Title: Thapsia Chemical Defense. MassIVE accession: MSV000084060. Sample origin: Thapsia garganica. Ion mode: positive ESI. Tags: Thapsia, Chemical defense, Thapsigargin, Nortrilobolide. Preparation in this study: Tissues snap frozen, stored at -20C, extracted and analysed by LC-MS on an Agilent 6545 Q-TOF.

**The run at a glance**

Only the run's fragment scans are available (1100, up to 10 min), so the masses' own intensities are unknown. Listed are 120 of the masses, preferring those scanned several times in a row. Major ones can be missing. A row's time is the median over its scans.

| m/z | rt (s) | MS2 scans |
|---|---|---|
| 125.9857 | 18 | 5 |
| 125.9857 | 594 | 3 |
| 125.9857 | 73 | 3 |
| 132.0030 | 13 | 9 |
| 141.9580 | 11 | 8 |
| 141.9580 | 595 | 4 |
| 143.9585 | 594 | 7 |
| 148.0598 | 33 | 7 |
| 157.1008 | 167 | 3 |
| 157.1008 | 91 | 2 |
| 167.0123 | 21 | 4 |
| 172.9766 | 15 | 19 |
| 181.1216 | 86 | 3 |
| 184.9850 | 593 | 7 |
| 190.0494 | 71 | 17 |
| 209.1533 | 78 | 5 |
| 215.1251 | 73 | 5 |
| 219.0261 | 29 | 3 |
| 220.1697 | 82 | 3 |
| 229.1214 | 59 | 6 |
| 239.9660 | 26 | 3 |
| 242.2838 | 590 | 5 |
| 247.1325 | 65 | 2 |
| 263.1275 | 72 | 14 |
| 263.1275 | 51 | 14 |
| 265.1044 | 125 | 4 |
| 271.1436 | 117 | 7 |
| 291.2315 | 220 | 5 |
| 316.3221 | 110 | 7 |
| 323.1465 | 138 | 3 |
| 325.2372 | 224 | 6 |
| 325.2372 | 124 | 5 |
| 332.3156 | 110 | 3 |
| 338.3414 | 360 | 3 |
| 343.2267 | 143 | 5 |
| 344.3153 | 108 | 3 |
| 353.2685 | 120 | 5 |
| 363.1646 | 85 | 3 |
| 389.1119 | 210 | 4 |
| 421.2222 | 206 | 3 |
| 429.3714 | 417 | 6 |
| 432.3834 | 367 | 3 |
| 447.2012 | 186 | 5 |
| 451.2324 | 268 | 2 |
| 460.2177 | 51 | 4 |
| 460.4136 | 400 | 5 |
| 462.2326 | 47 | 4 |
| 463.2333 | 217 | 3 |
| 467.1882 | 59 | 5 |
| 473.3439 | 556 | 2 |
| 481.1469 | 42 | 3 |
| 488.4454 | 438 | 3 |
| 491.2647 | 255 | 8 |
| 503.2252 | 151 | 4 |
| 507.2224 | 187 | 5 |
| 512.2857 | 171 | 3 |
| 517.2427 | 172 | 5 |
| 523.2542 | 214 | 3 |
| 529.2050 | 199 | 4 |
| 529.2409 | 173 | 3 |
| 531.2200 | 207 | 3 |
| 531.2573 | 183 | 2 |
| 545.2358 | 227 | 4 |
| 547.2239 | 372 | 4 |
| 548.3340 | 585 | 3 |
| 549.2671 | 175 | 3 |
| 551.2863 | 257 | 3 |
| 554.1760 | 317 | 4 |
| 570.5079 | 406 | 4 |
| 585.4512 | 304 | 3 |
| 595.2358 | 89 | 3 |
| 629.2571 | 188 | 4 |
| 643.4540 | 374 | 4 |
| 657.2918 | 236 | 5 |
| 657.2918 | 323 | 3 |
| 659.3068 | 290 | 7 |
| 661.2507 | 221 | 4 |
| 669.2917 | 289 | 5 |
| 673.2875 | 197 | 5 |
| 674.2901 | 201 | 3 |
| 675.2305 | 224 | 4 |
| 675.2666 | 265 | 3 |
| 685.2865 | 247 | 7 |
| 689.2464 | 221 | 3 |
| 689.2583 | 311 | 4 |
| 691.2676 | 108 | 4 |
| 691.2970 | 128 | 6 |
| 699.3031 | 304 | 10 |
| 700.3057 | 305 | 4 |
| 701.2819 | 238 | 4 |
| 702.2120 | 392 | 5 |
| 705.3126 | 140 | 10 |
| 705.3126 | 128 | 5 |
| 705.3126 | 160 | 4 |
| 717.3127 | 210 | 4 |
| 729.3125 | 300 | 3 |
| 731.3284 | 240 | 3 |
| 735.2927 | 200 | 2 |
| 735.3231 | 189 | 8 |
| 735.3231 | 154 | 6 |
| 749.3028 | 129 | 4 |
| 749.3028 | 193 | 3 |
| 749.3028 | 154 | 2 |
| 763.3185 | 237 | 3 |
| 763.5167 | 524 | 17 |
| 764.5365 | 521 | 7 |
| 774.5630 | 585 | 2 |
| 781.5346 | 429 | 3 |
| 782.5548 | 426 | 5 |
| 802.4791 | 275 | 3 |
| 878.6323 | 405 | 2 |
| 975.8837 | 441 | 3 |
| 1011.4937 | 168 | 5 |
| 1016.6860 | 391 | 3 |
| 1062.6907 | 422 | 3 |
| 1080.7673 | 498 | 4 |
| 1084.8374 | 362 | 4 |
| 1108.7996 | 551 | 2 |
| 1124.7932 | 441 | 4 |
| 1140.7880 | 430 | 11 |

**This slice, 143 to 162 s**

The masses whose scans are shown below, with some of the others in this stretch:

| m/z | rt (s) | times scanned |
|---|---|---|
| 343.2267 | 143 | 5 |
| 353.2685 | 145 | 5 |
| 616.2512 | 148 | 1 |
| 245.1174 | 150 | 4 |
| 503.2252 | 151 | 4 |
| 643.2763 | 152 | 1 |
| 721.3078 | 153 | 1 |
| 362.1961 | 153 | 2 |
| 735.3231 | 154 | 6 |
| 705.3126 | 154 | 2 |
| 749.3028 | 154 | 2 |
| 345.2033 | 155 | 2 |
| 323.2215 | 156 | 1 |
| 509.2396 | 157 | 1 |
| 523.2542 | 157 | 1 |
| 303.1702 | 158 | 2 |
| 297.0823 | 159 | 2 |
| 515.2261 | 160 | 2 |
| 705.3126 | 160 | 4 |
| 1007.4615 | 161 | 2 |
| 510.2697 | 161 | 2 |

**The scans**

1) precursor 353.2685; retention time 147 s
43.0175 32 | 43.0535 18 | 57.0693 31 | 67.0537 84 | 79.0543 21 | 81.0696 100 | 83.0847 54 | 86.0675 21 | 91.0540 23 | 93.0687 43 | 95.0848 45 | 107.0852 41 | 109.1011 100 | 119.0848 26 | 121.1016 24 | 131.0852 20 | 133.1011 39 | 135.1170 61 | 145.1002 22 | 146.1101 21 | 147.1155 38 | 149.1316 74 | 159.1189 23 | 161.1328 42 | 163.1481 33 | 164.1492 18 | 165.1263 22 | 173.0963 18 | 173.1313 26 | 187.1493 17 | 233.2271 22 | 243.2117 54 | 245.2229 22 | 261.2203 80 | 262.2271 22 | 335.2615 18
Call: A weak lead: MG 18:3, C21H36O4, [M+H]+. Confidence 0.55.
Annotated peaks:
  262.2271 C18H30O+•
  261.2203 C18H29O+ (C3H8O3 lost)
  243.2117 C18H27+
  233.2271 C17H29+
  173.1313 C13H17+
  173.0963 C12H13O+
  165.1263 C11H17O+
  163.1481 C12H19+
  161.1328 C12H17+
  149.1316 C11H17+
  147.1155 C11H15+
  145.1002 C11H13+
  135.1170 C10H15+
  133.1011 C10H13+
  131.0852 C10H11+
  121.1016 C9H13+
  119.0848 C9H11+
  109.1011 C8H13+
  107.0852 C8H11+
  95.0848 C7H11+
  93.0687 C7H9+
  91.0540 C7H7+
  83.0847 C6H11+
  81.0696 C6H9+
  79.0543 C6H7+
  67.0537 C5H7+
  57.0693 C4H9+
  43.0535 C3H7+
  43.0175 C2H3O+

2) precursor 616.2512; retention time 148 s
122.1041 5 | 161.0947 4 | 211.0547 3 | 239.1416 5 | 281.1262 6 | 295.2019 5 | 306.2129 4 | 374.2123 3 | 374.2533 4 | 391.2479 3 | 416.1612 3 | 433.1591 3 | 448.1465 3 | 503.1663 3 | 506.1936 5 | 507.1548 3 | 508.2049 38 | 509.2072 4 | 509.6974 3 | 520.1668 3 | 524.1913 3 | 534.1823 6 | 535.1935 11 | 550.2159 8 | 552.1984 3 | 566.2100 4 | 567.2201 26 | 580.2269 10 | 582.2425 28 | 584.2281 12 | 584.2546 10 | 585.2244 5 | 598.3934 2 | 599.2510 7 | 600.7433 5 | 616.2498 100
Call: Precursor loses 2 H2O to 580.2269.

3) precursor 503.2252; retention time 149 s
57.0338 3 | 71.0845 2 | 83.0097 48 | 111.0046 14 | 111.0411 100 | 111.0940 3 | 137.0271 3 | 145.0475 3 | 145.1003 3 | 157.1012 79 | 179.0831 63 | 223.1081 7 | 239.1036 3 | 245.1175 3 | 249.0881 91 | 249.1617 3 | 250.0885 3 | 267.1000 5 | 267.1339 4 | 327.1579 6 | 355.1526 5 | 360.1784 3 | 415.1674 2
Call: Fragments with one fitting formula: 157.1012 C12H13+. Tentative formulas, best first: C25H36NaO9+ 0.18.

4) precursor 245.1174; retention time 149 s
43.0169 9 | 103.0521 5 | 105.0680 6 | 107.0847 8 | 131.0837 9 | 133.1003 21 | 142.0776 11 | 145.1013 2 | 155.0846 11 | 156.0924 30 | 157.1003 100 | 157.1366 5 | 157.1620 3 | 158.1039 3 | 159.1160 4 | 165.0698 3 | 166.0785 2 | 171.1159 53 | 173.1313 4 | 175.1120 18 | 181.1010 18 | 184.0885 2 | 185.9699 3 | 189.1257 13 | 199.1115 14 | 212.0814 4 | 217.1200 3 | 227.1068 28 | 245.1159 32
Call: Ion formula C15H17O3+; adduct and structure open. Confidence 1.00.
Annotated peaks:
  245.1159 precursor
  227.1068 C15H15O2+ (H2O lost)
  199.1115 C14H15O+ (CH2O2 lost)
  189.1257 C13H17O+ (C2O2 lost)
  181.1010 C14H13+ (CH2O2 + H2O lost)
  175.1120 C12H15O+ (C3H2O2 lost)
  171.1159 C13H15+ (C2H2O3 lost)
  157.1003 C12H13+ (C3H4O3 lost)
  156.0924 C12H12+•
  155.0846 C12H11+ (C3H6O3 lost)
  142.0776 C11H10+•
  133.1003 C10H13+
  107.0847 C8H11+
  43.0169 C2H3O+

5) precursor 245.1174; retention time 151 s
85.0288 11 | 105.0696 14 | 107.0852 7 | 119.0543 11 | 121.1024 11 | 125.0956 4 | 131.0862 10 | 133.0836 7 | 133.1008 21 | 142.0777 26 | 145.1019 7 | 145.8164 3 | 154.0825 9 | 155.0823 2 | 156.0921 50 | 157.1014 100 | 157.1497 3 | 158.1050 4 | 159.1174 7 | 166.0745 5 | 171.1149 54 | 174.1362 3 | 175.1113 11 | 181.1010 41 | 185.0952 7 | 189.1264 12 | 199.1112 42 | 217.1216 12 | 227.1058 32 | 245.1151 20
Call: C15H17O3+; most likely C15H16O3 as [M+H]+. No structure assigned. Confidence 0.78.
Annotated peaks:
  245.1151 precursor
  227.1058 C15H15O2+ (H2O lost)
  217.1216 C14H17O2+ (CO lost)
  199.1112 C14H15O+ (CH2O2 lost)
  189.1264 C13H17O+ (C2O2 lost)
  185.0952 C13H13O+ (C2H4O2 lost)
  181.1010 C14H13+ (CH2O2 + H2O lost)
  175.1113 C12H15O+ (C3H2O2 lost)
  159.1174 C12H15+ (C3H2O3 lost)
  157.1014 C12H13+ (C3H4O3 lost)
  156.0921 C12H12+•
  145.1019 C11H13+
  142.0777 C11H10+•
  133.1008 C10H13+
  131.0862 C10H11+
  125.0956 C8H13O+
  107.0852 C8H11+
  105.0696 C8H9+
  85.0288 C4H5O2+

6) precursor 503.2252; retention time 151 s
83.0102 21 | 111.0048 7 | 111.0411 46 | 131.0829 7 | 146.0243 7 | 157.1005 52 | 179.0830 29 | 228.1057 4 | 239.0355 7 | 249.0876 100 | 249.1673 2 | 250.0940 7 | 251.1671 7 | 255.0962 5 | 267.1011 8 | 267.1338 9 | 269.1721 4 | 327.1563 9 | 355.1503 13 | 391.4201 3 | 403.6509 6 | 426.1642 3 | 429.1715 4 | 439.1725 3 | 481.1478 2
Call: Best ion formula, uncertain: C25H36NaO9+. Another ion of the same compound would help confirm this. Confidence 0.62.
Annotated peaks:
  355.1503 C19H24NaO5+
  267.1338 C16H20NaO2+
  267.1011 C17H15O3+
  249.0876 C15H14NaO2+
  239.0355 C5H12NaO9+
  157.1005 C12H13+
  111.0411 C4H8NaO2+
  111.0048 C3H4NaO3+
  83.0102 C2H4NaO2+

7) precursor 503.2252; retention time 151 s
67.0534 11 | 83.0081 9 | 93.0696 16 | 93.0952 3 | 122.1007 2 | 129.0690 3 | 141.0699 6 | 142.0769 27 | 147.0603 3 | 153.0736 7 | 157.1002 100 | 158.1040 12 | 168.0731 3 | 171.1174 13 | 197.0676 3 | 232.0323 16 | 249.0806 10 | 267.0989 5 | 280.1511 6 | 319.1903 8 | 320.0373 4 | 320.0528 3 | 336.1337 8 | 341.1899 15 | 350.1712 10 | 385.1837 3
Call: Best ion formula, uncertain: C25H36NaO9+. Another ion of the same compound would help confirm this. Confidence 0.72.
Annotated peaks:
  319.1903 C19H27O4+
  232.0323 C10H9NaO5+•
  171.1174 C13H15+
  157.1002 C12H13+
  142.0769 C11H10+•
  141.0699 C11H9+
  93.0696 C7H9+
  67.0534 C5H7+

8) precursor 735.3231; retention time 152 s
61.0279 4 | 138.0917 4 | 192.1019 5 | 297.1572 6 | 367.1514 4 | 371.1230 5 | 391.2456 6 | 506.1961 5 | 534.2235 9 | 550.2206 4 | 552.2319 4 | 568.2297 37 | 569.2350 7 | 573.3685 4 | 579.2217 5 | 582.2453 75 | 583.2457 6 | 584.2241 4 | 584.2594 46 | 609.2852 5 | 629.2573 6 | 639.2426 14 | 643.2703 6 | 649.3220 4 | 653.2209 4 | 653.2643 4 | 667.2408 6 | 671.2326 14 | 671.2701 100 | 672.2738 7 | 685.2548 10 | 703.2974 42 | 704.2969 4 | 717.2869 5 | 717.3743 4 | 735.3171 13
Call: Precursor loses CH4O to 703.2974. Tentative formulas, best first: C38H47N4O11+ 0.12.

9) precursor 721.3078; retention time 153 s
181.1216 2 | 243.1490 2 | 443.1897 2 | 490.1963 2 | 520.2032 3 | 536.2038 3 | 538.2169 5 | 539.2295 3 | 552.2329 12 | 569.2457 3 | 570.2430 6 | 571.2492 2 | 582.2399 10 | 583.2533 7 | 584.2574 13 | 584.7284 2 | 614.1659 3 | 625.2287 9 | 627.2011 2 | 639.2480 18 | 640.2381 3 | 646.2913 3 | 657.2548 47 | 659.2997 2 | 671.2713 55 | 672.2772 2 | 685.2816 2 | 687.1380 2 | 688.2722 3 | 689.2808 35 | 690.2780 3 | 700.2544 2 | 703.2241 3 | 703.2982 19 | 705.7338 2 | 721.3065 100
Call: Precursor loses H2O to 703.2982, CH4O to 689.2808. Tentative formulas, best first: C37H45N4O11+ 0.16.

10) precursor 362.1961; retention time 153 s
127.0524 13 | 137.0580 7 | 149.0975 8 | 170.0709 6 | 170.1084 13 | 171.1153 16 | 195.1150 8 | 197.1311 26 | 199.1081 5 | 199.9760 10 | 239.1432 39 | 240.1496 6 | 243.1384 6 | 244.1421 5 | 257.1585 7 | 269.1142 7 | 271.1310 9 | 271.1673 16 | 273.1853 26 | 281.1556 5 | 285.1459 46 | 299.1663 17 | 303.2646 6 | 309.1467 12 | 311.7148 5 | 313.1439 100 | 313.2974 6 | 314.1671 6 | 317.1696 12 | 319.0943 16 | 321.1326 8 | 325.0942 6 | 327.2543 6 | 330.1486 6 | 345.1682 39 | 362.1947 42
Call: C20H28NO5+; most likely C20H24O5 as [M+NH4]+. No structure assigned. Confidence 0.91.
Annotated peaks:
  362.1947 precursor
  345.1682 C20H25O5+ (NH3 lost)
  313.1439 C19H21O4+
  309.1467 C20H21O3+ (2 H2O + NH3 lost)
  285.1459 C18H21O3+ (C2H7NO2 lost)
  273.1853 C18H25O2+ (C2H3NO3 lost)
  271.1673 C18H23O2+ (C2H5NO3 lost)
  271.1310 C17H19O3+ (C3H9NO2 lost)
  243.1384 C16H19O2+
  239.1432 C17H19O+
  197.1311 C15H17+
  195.1150 C15H15+
  171.1153 C13H15+
  170.1084 C13H14+•
Possible structures for C20H24O5 [M+NH4]+ (probability):
  C=C1CC23CC1CCC2C12CC4OC4C(C)(C(=O)O1)C2C3C(=O)OC, p=5%
  C=C1CC23CC1CCC2C12OC1C1CC(C)(C(=O)O1)C2C3C(=O)OC, p=4%
  C=C1C2CC34C(C(=O)OC)C5C6(C)CCCC5(OC6=O)C3(CC2O)C14, p=3%
  not listed, p=88%

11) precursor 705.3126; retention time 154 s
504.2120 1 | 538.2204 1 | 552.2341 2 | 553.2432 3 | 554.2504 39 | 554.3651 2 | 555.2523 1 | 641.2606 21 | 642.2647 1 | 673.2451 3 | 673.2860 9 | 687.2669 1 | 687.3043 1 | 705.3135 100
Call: Precursor loses CH4O to 673.2860. Tentative formulas, best first: C38H49N4O5S2+ 0.19.

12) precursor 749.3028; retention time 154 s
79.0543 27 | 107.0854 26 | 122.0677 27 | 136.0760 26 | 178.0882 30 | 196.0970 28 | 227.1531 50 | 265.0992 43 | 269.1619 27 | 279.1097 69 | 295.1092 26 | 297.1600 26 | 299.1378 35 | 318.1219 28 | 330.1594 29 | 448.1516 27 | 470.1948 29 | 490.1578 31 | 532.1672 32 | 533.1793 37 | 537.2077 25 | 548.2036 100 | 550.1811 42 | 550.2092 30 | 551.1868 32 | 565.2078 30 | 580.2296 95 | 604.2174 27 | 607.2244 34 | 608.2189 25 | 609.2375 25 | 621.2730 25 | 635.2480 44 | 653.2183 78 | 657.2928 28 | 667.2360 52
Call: Fragments with one fitting formula: 136.0760 C8H10NO+, 107.0854 C8H11+, 79.0543 C6H7+. Possible markers: 136.0760 (tyrosine immonium). Tentative formulas, best first: C39H49N4O7S2+ 0.23.

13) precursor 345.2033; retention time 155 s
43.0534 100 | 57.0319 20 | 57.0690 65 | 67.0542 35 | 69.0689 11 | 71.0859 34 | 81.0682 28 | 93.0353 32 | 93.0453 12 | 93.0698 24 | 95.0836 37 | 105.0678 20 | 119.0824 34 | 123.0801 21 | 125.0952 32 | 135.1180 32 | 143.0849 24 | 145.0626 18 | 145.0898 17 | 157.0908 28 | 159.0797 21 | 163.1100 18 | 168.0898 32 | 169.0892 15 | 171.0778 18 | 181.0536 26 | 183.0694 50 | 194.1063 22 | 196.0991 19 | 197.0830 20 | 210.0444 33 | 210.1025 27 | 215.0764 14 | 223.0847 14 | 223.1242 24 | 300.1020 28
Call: Best ion formula, uncertain: C19H30NaO4+. Another ion of the same compound would help confirm this. Confidence 0.78.
Annotated peaks:
  171.0778 C10H12NaO+
  163.1100 C9H16NaO+
  159.0797 C11H11O+
  145.0626 C8H10NaO+
  143.0849 C11H11+
  125.0952 C8H13O+
  123.0801 C8H11O+
  93.0698 C7H9+
  71.0859 C5H11+
  69.0689 C5H9+
  67.0542 C5H7+
  57.0690 C4H9+
  43.0534 C3H7+

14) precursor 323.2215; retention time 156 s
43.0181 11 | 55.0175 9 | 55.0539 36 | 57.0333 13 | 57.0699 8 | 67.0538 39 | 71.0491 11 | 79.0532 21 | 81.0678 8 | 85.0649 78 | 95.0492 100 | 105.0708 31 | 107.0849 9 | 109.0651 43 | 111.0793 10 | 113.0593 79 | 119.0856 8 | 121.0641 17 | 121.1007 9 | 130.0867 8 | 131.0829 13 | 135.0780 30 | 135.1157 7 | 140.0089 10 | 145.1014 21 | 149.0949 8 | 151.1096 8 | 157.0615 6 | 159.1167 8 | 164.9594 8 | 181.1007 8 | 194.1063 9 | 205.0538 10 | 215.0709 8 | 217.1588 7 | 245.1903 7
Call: A weak lead: FA 18:4;O2 methyl ester, C19H30O4, [M+H]+. Confidence 0.51.
Annotated peaks:
  245.1903 C17H25O+ (C2H6O3 lost)
  217.1588 C15H21O+
  159.1167 C12H15+
  149.0949 C10H13O+
  145.1014 C11H13+
  135.1157 C10H15+
  121.1007 C9H13+
  121.0641 C8H9O+
  119.0856 C9H11+
  113.0593 C6H9O2+
  111.0793 C7H11O+
  109.0651 C7H9O+
  107.0849 C8H11+
  105.0708 C8H9+
  95.0492 C6H7O+
  85.0649 C5H9O+
  79.0532 C6H7+
  71.0491 C4H7O+
  67.0538 C5H7+
  57.0699 C4H9+
  57.0333 C3H5O+
  55.0539 C4H7+
  55.0175 C3H3O+
  43.0181 C2H3O+

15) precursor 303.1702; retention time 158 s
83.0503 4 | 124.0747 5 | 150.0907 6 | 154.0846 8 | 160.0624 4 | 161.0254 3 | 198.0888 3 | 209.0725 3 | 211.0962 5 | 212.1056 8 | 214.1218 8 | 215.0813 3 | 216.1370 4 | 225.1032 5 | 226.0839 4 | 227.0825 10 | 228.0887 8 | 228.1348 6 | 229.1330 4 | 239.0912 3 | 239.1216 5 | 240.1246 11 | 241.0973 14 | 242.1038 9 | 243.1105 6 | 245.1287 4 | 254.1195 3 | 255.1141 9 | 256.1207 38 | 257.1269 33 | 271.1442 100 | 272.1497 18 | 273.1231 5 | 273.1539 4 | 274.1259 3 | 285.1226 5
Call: C17H23N2O3+; most likely C17H22N2O3 as [M+H]+. No structure assigned. Confidence 0.86.
Annotated peaks:
  273.1231 C15H17N2O3+ (C2H6 lost)
  271.1442 C16H19N2O2+ (CH4O lost)
  257.1269 C15H17N2O2+ (C2H6O lost)
  256.1207 C15H16N2O2+•
  255.1141 C15H15N2O2+
  243.1105 C14H15N2O2+ (C3H8O lost)
  241.0973 C14H13N2O2+
  240.1246 C15H16N2O+•
  225.1032 C14H13N2O+
  214.1218 C14H16NO+ (C3H7NO2 lost)
  212.1056 C14H14NO+ (C3H9NO2 lost)
  150.0907 C9H12NO+
  124.0747 C7H10NO+
Possible structures for C17H22N2O3 [M+H]+ (probability):
  Emivirine, CCOCn1c(Cc2ccccc2)c(C(C)C)c(=O)[nH]c1=O, p=7%
  CCCc1c(C=NO)c(=O)oc2cc(N(CC)CC)ccc12, p=3%
  not listed, p=90%

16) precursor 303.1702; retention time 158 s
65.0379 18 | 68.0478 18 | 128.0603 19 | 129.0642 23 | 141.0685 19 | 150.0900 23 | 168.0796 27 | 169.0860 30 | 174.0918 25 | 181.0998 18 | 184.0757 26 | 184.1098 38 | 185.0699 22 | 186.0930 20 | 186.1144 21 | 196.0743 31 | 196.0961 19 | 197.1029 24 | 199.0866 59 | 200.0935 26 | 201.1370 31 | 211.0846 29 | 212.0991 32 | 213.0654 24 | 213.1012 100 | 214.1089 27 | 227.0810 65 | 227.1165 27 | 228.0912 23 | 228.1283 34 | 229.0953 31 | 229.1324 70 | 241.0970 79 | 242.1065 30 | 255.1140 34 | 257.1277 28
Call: Best ion formula, uncertain: C17H23N2O3+. Confidence 0.59.
Annotated peaks:
  257.1277 C15H17N2O2+ (C2H6O lost)
  255.1140 C15H15N2O2+
  241.0970 C14H13N2O2+
  229.1324 C14H17N2O+ (C3H6O2 lost)
  229.0953 C13H13N2O2+ (C4H10O lost)
  227.1165 C14H15N2O+ (C3H8O2 lost)
  214.1089 C13H14N2O+•
  213.1012 C13H13N2O+ (C4H10O2 lost)
  201.1370 C13H17N2+
  200.0935 C12H12N2O+•
  199.0866 C12H11N2O+
  197.1029 C10H15NO3+•
  196.0961 C10H14NO3+
  186.1144 C12H14N2+•
  185.0699 C11H9N2O+
  184.0757 C12H10NO+
  181.0998 C14H13+
  174.0918 C11H12NO+
  169.0860 C9H13O3+
  168.0796 C12H10N+
  150.0900 C9H12NO+
  141.0685 C11H9+
  65.0379 C5H5+

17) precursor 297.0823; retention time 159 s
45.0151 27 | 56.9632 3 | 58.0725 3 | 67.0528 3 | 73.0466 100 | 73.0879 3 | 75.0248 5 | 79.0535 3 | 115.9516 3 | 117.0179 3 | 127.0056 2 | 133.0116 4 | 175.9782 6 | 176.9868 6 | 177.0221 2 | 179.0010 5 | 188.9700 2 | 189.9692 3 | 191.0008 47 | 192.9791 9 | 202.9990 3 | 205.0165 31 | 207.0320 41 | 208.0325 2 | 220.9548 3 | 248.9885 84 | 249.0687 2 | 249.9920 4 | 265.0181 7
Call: Reads as siloxane background ion. Confidence 0.95.

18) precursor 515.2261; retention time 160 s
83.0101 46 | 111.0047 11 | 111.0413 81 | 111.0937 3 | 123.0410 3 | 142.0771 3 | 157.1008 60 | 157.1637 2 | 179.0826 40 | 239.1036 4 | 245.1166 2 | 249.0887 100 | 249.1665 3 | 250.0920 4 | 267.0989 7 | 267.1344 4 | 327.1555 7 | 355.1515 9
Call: C26H36NaO9+; most likely C26H36O9 as [M+Na]+. No structure assigned. Another ion of the same compound would help confirm this. Confidence 0.76.
Annotated peaks:
  327.1555 C18H24NaO4+
  239.1036 C14H16NaO2+
  157.1008 C12H13+
  111.0413 C4H8NaO2+
  111.0047 C3H4NaO3+
  83.0101 C2H4NaO2+

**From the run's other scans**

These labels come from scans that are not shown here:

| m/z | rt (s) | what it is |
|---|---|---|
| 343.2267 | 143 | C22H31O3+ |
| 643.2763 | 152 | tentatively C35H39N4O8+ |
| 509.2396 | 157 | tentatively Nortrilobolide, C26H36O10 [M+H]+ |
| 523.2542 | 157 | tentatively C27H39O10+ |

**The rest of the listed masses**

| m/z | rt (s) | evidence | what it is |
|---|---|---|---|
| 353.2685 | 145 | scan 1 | tentatively MG 18:3, C21H36O4 [M+H]+ |
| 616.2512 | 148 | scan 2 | unlabelled |
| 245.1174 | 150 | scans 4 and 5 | probably C15H16O3 [M+H]+ |
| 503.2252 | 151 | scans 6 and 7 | tentatively C25H36NaO9+ |
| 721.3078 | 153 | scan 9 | unlabelled |
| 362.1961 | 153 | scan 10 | probably C20H24O5 [M+NH4]+ |
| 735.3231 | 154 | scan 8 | unlabelled |
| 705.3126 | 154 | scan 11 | unlabelled |
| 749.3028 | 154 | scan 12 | unlabelled |
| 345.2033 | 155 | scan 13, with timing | probably [M+Na]+ of the molecule that gives 323.2215 (tentatively FA 18:4;O2 methyl ester) |
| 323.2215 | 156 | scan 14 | tentatively FA 18:4;O2 methyl ester, C19H30O4 [M+H]+ |
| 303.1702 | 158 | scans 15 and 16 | probably C17H22N2O3 [M+H]+ |
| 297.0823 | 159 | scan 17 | probably a siloxane background ion |
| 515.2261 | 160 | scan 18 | probably C26H36O9 [M+Na]+ |
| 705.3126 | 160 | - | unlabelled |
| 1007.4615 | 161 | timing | probably [2M+Na]+ of the molecule that gives 515.2261 (C26H36O9) |
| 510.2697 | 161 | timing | probably [M+NH4]+ of the molecule that gives 515.2261 (C26H36O9) |

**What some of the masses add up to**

- At 156 s, 2 masses probably come from one molecule, tentatively FA 18:4;O2 methyl ester (C19H30O4): 323.2215 [M+H]+ and 345.2033 [M+Na]+.
- At 160 s, 3 masses probably come from one molecule, C26H36O9: 515.2261 [M+Na]+, 510.2697 [M+NH4]+ and 1007.4615 [2M+Na]+.